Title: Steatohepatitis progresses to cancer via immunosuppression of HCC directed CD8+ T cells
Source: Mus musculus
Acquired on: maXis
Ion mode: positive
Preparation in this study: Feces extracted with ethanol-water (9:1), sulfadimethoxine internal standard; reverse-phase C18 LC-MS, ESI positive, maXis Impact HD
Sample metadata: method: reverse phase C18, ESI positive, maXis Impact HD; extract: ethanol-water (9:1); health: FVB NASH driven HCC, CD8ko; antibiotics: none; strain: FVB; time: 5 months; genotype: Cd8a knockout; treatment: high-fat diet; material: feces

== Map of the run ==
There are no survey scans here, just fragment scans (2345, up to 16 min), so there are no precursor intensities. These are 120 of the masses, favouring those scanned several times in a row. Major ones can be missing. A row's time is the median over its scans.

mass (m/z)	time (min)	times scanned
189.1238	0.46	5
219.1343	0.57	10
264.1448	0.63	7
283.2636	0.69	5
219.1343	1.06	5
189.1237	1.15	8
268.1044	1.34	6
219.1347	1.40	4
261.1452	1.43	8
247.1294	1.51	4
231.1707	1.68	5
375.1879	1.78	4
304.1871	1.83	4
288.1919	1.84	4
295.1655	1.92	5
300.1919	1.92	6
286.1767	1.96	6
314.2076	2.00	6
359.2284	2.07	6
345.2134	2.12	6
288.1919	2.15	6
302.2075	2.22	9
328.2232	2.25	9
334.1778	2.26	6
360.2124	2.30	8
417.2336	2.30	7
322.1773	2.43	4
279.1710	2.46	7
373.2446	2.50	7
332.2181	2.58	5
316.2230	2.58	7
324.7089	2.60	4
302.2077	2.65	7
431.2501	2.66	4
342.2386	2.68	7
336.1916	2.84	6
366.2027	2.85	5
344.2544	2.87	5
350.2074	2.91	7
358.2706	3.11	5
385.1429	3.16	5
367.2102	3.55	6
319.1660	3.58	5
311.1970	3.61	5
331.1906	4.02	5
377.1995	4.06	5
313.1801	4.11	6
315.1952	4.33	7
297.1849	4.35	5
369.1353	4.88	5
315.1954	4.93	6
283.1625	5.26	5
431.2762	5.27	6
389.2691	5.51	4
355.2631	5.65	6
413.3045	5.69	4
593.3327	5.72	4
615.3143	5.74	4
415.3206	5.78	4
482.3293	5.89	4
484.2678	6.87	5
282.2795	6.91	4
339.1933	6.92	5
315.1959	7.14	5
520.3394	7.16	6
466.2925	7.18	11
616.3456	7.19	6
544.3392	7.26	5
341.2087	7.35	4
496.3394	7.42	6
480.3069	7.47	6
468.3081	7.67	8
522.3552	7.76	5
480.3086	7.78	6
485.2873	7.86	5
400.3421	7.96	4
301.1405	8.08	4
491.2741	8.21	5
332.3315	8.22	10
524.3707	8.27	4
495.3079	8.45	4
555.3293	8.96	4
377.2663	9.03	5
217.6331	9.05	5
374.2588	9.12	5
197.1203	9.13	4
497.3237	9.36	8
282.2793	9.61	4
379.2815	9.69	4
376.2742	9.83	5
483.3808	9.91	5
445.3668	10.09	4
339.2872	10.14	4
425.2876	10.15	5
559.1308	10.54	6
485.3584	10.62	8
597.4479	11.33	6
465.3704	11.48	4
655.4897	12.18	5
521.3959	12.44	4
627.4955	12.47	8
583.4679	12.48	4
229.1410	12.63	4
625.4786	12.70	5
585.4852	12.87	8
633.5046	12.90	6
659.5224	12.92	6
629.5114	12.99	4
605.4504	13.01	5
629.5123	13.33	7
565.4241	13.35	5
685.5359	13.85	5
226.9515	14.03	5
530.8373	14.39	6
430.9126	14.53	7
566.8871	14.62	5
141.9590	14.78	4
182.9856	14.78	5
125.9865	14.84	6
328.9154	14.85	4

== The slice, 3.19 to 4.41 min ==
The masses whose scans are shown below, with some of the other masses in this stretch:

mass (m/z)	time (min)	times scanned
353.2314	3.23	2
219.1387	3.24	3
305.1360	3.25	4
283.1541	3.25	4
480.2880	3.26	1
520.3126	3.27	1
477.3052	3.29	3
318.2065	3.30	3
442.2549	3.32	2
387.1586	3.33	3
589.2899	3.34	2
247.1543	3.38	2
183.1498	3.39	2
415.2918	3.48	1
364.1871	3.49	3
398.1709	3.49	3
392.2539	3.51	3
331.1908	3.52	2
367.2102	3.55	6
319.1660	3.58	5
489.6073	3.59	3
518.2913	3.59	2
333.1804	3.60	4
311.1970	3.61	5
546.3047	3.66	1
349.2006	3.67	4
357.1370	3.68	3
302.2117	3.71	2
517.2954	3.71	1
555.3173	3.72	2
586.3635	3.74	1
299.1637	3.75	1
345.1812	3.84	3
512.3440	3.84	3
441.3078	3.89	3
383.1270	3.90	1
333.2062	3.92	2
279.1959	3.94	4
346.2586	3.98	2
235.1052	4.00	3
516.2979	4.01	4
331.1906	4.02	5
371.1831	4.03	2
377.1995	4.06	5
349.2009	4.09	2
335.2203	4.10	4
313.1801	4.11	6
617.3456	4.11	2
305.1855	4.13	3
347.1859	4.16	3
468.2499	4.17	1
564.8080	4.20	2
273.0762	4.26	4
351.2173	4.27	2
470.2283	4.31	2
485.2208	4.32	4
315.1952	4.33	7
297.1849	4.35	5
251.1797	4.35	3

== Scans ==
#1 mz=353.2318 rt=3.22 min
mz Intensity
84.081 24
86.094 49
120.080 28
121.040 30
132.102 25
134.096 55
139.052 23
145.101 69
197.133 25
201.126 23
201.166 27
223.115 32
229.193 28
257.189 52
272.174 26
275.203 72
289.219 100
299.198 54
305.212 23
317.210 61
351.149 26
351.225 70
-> Neutral losses: 2 H2O to 317.210. Fragments with one fitting formula: 145.101 C11H13+, 134.096 C9H12N+, 84.081 C5H10N+. No formula scored well. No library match.

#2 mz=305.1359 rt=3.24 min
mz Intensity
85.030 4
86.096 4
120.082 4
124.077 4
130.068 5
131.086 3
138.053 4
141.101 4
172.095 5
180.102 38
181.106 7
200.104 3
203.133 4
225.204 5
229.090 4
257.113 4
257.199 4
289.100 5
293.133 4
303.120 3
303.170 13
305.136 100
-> Fragments with one fitting formula: 131.086 C10H11+, 124.077 C7H10NO+, 120.082 C8H10N+, 86.096 C5H12N+. No formula scored well. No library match.

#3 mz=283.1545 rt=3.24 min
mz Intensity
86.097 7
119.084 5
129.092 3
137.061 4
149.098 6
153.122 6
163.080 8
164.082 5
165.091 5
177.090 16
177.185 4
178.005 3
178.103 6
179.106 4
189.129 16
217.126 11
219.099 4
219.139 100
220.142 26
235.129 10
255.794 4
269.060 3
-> The ion is C15H23O5+. This scan alone may not settle the call. (p = 0.96).
Fragment ions: m/z 137.061 C8H9O2+; m/z 149.098 C10H13O+; m/z 165.091 C10H13O2+; m/z 189.129 C13H17O+ loss of C2H6O4; m/z 219.139 C14H19O2+ loss of CH2O2 + H2O

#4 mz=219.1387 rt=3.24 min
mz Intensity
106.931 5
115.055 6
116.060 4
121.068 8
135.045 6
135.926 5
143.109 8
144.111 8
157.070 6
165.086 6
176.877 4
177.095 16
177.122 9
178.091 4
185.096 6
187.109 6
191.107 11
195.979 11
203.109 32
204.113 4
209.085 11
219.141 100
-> Neutral losses: C2H4 to 191.107. Fragments with one fitting formula: 115.055 C9H7+. No formula scored well. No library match.

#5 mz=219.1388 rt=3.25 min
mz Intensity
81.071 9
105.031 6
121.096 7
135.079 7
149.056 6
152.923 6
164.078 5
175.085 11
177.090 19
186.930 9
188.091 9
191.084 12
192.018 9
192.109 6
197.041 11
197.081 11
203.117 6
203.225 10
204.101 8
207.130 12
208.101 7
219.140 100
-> The ion is C14H19O2+. This scan alone may not settle the call.

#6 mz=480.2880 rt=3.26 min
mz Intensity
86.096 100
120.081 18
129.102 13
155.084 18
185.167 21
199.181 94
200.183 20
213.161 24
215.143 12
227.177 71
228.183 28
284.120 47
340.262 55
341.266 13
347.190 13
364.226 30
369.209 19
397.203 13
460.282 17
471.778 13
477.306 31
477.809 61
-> Neutral losses: HF to 460.282. Fragments with one fitting formula: 86.096 C5H12N+. No formula scored well. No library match.

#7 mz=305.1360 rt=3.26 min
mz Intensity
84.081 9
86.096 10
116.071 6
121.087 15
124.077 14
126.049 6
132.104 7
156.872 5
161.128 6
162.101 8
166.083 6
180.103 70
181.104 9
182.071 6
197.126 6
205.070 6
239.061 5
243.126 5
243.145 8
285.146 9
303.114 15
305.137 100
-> Fragments with one fitting formula: 124.077 C7H10NO+, 116.071 C5H10NO2+, 86.096 C5H12N+, 84.081 C5H10N+. No formula scored well. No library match.

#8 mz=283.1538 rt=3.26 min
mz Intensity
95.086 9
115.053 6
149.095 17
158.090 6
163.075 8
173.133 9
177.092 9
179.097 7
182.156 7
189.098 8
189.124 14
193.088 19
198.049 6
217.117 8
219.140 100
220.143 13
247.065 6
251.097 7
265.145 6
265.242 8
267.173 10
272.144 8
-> C15H23O5+; most likely C15H22O5 as [M+H]+. No structure assigned. (p = 0.83).
Fragment ions: m/z 95.086 C7H11+; m/z 115.053 C9H7+; m/z 163.075 C10H11O2+; m/z 173.133 C13H17+; m/z 177.092 C11H13O2+; m/z 219.140 C14H19O2+ loss of CH2O2 + H2O; m/z 265.145 C15H21O4+ loss of H2O

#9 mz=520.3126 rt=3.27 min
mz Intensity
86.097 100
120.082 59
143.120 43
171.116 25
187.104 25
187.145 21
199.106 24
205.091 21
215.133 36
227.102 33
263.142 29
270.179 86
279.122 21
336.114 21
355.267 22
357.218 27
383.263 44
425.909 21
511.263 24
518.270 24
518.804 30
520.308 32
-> C26H42N5O6+; most likely C26H41N5O6 as [M+H]+. No structure assigned. (p = 0.87). Class: Polypeptides. This scan alone may not settle the call.
Fragment ions: m/z 86.097 C5H12N+; m/z 120.082 C8H10N+; m/z 171.116 C13H15+; m/z 187.145 C9H19N2O2+; m/z 270.179 C8H24N5O5+; m/z 357.218 C21H29N2O3+; m/z 383.263 C19H35N4O4+; m/z 520.308 C26H42N5O6+ (precursor)

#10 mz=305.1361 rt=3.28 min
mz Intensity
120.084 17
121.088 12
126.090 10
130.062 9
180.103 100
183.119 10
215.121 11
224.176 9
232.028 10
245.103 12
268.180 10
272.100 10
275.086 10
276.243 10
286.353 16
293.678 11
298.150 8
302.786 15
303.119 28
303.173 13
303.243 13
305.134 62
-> Appears at about the same time as scan 8, and together they fit one molecule, C15H22O5, as [M+H]+ there and [M+Na]+ here. So this ion is probably C15H22NaO5+.

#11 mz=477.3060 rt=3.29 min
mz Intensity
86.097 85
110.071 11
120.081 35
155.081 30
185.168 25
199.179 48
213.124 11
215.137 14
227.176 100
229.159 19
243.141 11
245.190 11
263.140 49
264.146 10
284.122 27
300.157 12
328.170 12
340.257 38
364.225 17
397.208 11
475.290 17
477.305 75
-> Fragments with one fitting formula: 120.081 C8H10N+, 86.097 C5H12N+. No formula scored well. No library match.

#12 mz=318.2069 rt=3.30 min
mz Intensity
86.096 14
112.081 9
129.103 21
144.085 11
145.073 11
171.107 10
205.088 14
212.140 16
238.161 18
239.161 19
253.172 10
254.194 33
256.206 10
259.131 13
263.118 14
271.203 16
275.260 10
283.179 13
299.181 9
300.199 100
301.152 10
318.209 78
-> Tentative composition C19H28NO3+. This scan alone may not settle the call.

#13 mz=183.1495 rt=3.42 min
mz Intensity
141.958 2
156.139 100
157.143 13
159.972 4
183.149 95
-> C10H19N2O+; most likely C10H18N2O as [M+H]+. No structure assigned. (p = 0.97).
Fragment ions: m/z 156.139 C9H18NO+ loss of HCN; m/z 183.149 C10H19N2O+ (precursor)

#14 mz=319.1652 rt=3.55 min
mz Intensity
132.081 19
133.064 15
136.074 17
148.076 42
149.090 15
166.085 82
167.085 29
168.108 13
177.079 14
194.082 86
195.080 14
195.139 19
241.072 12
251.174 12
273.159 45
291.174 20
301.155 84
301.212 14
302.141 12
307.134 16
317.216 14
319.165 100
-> C17H23N2O4+; most likely C17H22N2O4 as [M+H]+. No structure assigned. (p = 0.79).
Possible structures for C17H22N2O4 [M+H]+ (probability): CCc1c(Cc2[nH]c(C(=O)O)c(C)c2CC)[nH]c(C(=O)O)c1C: 0.31; CCCN(C)C(=O)c1onc(-c2ccc(OC)cc2)c1C(C)O: 0.04; not listed: 0.65
Fragment ions: m/z 132.081 C9H10N+; m/z 133.064 C9H9O+; m/z 148.076 C9H10NO+; m/z 166.085 C9H12NO2+; m/z 167.085 C13H11+; m/z 194.082 C10H12NO3+; m/z 195.080 C14H11O+; m/z 195.139 C12H19O2+; m/z 273.159 C16H21N2O2+ loss of CH2O2; m/z 301.155 C17H21N2O3+ loss of H2O; m/z 302.141 C17H20NO4+ loss of NH3; m/z 319.165 C17H23N2O4+ (precursor)

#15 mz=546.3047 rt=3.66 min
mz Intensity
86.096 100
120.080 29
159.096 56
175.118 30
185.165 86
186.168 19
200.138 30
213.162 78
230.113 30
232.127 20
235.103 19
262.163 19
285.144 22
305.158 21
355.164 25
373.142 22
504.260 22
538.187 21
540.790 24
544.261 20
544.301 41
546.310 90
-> Neutral losses: C3H6 to 504.260. Fragments with one fitting formula: 86.096 C5H12N+. No formula scored well. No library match.

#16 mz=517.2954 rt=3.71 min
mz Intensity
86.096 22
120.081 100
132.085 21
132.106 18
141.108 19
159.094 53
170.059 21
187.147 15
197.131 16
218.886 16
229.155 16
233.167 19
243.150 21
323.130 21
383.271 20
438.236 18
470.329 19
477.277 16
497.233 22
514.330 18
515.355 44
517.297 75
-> Fragments with one fitting formula: 120.081 C8H10N+, 86.096 C5H12N+. No formula scored well. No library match.

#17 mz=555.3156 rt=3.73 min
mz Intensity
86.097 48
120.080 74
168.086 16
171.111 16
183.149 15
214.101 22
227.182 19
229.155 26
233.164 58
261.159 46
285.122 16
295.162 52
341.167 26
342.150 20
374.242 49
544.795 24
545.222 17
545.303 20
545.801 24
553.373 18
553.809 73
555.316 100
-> C30H43N4O6+; most likely C30H42N4O6 as [M+H]+. No structure assigned. This scan alone may not settle the call. (p = 0.83).
Fragment ions: m/z 86.097 C5H12N+; m/z 120.080 C8H10N+; m/z 168.086 C5H14NO5+; m/z 183.149 C10H19N2O+; m/z 229.155 C11H21N2O3+; m/z 233.164 C14H21N2O+; m/z 261.159 C15H21N2O2+; m/z 295.162 C10H23N4O6+; m/z 555.316 C30H43N4O6+ (precursor)

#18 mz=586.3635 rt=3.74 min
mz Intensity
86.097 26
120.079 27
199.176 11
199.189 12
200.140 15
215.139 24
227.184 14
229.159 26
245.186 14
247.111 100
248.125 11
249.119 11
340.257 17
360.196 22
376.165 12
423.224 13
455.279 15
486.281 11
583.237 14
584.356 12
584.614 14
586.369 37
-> Tentative composition C28H52N5O6S+. (p = 0.58).
Fragment ions: m/z 86.097 C5H12N+; m/z 200.140 C9H18N3O2+; m/z 215.139 C10H19N2O3+; m/z 227.184 C14H27S+; m/z 229.159 C16H21O+; m/z 245.186 C12H25N2O3+; m/z 248.125 C9H18N3O5+; m/z 340.257 C13H34N5O5+; m/z 360.196 C16H30N3O4S+; m/z 376.165 C14H26N5O5S+; m/z 486.281 C27H40N3O3S+; m/z 586.369 C28H52N5O6S+ (precursor)

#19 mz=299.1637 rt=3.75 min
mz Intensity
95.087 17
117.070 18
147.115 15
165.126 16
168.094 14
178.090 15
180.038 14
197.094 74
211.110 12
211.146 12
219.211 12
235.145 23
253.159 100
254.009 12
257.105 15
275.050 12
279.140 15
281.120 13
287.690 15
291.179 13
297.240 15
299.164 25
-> The ion is C19H23O3+.

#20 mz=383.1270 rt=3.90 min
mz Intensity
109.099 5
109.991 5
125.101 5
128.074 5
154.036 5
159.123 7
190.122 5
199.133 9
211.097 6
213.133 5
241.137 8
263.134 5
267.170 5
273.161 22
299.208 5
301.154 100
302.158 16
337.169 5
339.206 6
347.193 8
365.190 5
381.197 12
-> Tentative composition C17H23N2O6S+. (p = 0.52).
Fragment ions: m/z 109.991 CH4NO3S+; m/z 154.036 C3H8NO6+; m/z 190.122 C12H16NO+; m/z 199.133 C11H19O3+; m/z 211.097 C11H15O4+; m/z 267.170 C14H23N2O3+; m/z 273.161 C16H21N2O2+; m/z 301.154 C17H21N2O3+ loss of H2O3S

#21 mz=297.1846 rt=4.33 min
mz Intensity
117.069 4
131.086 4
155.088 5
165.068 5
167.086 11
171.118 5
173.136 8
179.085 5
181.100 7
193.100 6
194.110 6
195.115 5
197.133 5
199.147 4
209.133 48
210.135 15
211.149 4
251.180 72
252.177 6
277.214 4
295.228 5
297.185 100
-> The ion is C20H25O2+. (p = 1.00).
Fragment ions: m/z 117.069 C9H9+; m/z 131.086 C10H11+; m/z 167.086 C13H11+; m/z 171.118 C13H15+; m/z 179.085 C14H11+; m/z 193.100 C15H13+; m/z 197.133 C15H17+; m/z 209.133 C16H17+ loss of C4H8O2; m/z 211.149 C16H19+ loss of C4H6O2; m/z 251.180 C19H23+ loss of CH2O2; m/z 297.185 C20H25O2+ (precursor)

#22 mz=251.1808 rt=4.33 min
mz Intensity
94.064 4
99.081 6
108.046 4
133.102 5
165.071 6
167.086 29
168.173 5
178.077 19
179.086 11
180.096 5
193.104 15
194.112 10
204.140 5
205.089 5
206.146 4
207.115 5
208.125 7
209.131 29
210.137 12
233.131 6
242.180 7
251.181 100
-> Tentative composition C19H23+. May be an in-source fragment.

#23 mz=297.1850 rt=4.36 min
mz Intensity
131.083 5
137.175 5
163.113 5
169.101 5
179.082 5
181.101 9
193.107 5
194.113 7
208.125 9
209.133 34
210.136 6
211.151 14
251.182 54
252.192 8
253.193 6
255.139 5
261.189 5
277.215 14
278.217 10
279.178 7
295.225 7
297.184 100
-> C20H25O2+; most likely C20H24O2 as [M+H]+. No structure assigned. (p = 0.71).
Possible structures for C20H24O2 [M+H]+ (probability): CC(C)c1ccc2c(c1)CCC1C3=C(CCC21C)C(=O)OC3: 0.14; not listed: 0.86
Fragment ions: m/z 163.113 C11H15O+; m/z 169.101 C13H13+; m/z 181.101 C14H13+; m/z 209.133 C16H17+ loss of C4H8O2; m/z 251.182 C19H23+ loss of CH2O2; m/z 255.139 C17H19O2+ loss of C3H6; m/z 297.184 C20H25O2+ (precursor)

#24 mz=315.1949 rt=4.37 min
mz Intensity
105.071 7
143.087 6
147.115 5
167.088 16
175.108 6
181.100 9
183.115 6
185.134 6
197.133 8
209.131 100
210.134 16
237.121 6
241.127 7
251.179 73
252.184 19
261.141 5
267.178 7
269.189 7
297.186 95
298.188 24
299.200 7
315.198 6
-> C20H27O3+; most likely C20H26O3 as [M+H]+. No structure assigned. (p = 0.82).
Fragment ions: m/z 105.071 C8H9+; m/z 181.100 C14H13+; m/z 185.134 C14H17+; m/z 197.133 C15H17+; m/z 209.131 C16H17+; m/z 251.179 C19H23+ loss of CH2O2 + H2O; m/z 269.189 C19H25O+ loss of CH2O2; m/z 297.186 C20H25O2+ loss of H2O; m/z 315.198 C20H27O3+ (precursor)

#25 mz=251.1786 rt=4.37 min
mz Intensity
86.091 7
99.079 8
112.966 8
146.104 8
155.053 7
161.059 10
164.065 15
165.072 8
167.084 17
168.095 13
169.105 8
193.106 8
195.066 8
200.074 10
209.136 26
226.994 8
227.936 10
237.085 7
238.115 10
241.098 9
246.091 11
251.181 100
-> Tentative composition C19H23+. May be an in-source fragment.

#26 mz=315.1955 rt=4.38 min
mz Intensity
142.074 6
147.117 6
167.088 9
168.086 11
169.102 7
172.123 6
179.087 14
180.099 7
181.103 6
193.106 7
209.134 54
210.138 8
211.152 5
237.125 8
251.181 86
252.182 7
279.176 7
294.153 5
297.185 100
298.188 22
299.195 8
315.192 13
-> The ion is C20H27O3+. This scan alone may not settle the call. (p = 0.98).
Possible structures (probability): CC(C)(O)c1ccc2c(c1)C(O)CC1C(C)(C(=O)O)CCCC21C as [M+H-H2O]+: 0.18; 15-Hydroxy-6-en-dehydroabietic acid, CC(C)(O)c1ccc2c(c1)C=CC1C(C)(C(=O)O)CCCC21C as [M+H]+: 0.04; not listed: 0.78
Fragment ions: m/z 147.117 C11H15+; m/z 169.102 C13H13+; m/z 209.134 C16H17+; m/z 251.181 C19H23+ loss of CH2O2 + H2O; m/z 279.176 C20H23O+ loss of 2 H2O; m/z 297.185 C20H25O2+ loss of H2O

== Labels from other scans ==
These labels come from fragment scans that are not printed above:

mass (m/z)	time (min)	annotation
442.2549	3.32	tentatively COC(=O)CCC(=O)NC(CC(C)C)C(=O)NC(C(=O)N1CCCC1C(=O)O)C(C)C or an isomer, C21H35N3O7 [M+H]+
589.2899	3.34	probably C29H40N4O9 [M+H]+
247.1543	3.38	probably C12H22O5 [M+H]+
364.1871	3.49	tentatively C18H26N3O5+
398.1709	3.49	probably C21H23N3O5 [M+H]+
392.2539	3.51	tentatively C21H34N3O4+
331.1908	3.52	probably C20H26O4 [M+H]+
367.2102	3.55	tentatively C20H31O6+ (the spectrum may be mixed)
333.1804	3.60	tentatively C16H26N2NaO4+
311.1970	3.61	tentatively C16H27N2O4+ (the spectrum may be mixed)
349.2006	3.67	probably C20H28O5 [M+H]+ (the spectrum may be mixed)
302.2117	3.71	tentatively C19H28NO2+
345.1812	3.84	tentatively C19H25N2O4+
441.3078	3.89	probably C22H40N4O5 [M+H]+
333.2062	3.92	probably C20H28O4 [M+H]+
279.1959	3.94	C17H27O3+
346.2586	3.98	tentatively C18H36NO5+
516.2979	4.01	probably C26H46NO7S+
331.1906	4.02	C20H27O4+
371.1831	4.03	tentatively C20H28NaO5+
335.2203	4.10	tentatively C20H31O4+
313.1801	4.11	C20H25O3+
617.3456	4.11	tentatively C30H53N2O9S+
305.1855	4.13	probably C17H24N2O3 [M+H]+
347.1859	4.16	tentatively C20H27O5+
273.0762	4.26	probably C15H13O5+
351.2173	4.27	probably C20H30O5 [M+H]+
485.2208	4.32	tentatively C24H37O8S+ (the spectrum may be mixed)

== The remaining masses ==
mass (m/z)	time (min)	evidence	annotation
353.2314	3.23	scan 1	unassigned
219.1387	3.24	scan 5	probably C14H19O2+
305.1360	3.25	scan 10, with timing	probably [M+Na]+ of the molecule that gives 283.1541 (C15H22O5)
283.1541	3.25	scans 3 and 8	probably C15H22O5 [M+H]+
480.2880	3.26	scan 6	unassigned
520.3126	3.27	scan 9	probably C26H41N5O6 [M+H]+
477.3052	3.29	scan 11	unassigned
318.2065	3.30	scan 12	tentatively C19H28NO3+
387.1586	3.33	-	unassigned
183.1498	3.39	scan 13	probably C10H18N2O [M+H]+
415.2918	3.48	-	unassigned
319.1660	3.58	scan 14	probably C17H22N2O4 [M+H]+
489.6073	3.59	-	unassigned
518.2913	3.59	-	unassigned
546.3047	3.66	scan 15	unassigned
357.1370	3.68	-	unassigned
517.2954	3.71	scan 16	unassigned
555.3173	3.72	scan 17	probably C30H42N4O6 [M+H]+
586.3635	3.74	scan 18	tentatively C28H52N5O6S+
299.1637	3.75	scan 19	probably C19H23O3+
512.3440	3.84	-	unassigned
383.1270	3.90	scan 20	tentatively C17H23N2O6S+
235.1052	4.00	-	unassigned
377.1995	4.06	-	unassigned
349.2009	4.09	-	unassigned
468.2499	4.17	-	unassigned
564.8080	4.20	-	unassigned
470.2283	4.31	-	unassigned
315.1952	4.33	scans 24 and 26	probably C20H26O3 [M+H]+
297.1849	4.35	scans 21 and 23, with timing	probably [M+H-H2O]+ of the molecule that gives 315.1952 (C20H26O3)
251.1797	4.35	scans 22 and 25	tentatively C19H23+

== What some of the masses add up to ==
- At 3.25 min, 2 masses probably come from one molecule, C15H22O5: 283.1541 [M+H]+ and 305.1360 [M+Na]+.
- At 4.33 min, 2 masses probably come from one molecule, C20H26O3: 315.1952 [M+H]+ and 297.1849 [M+H-H2O]+.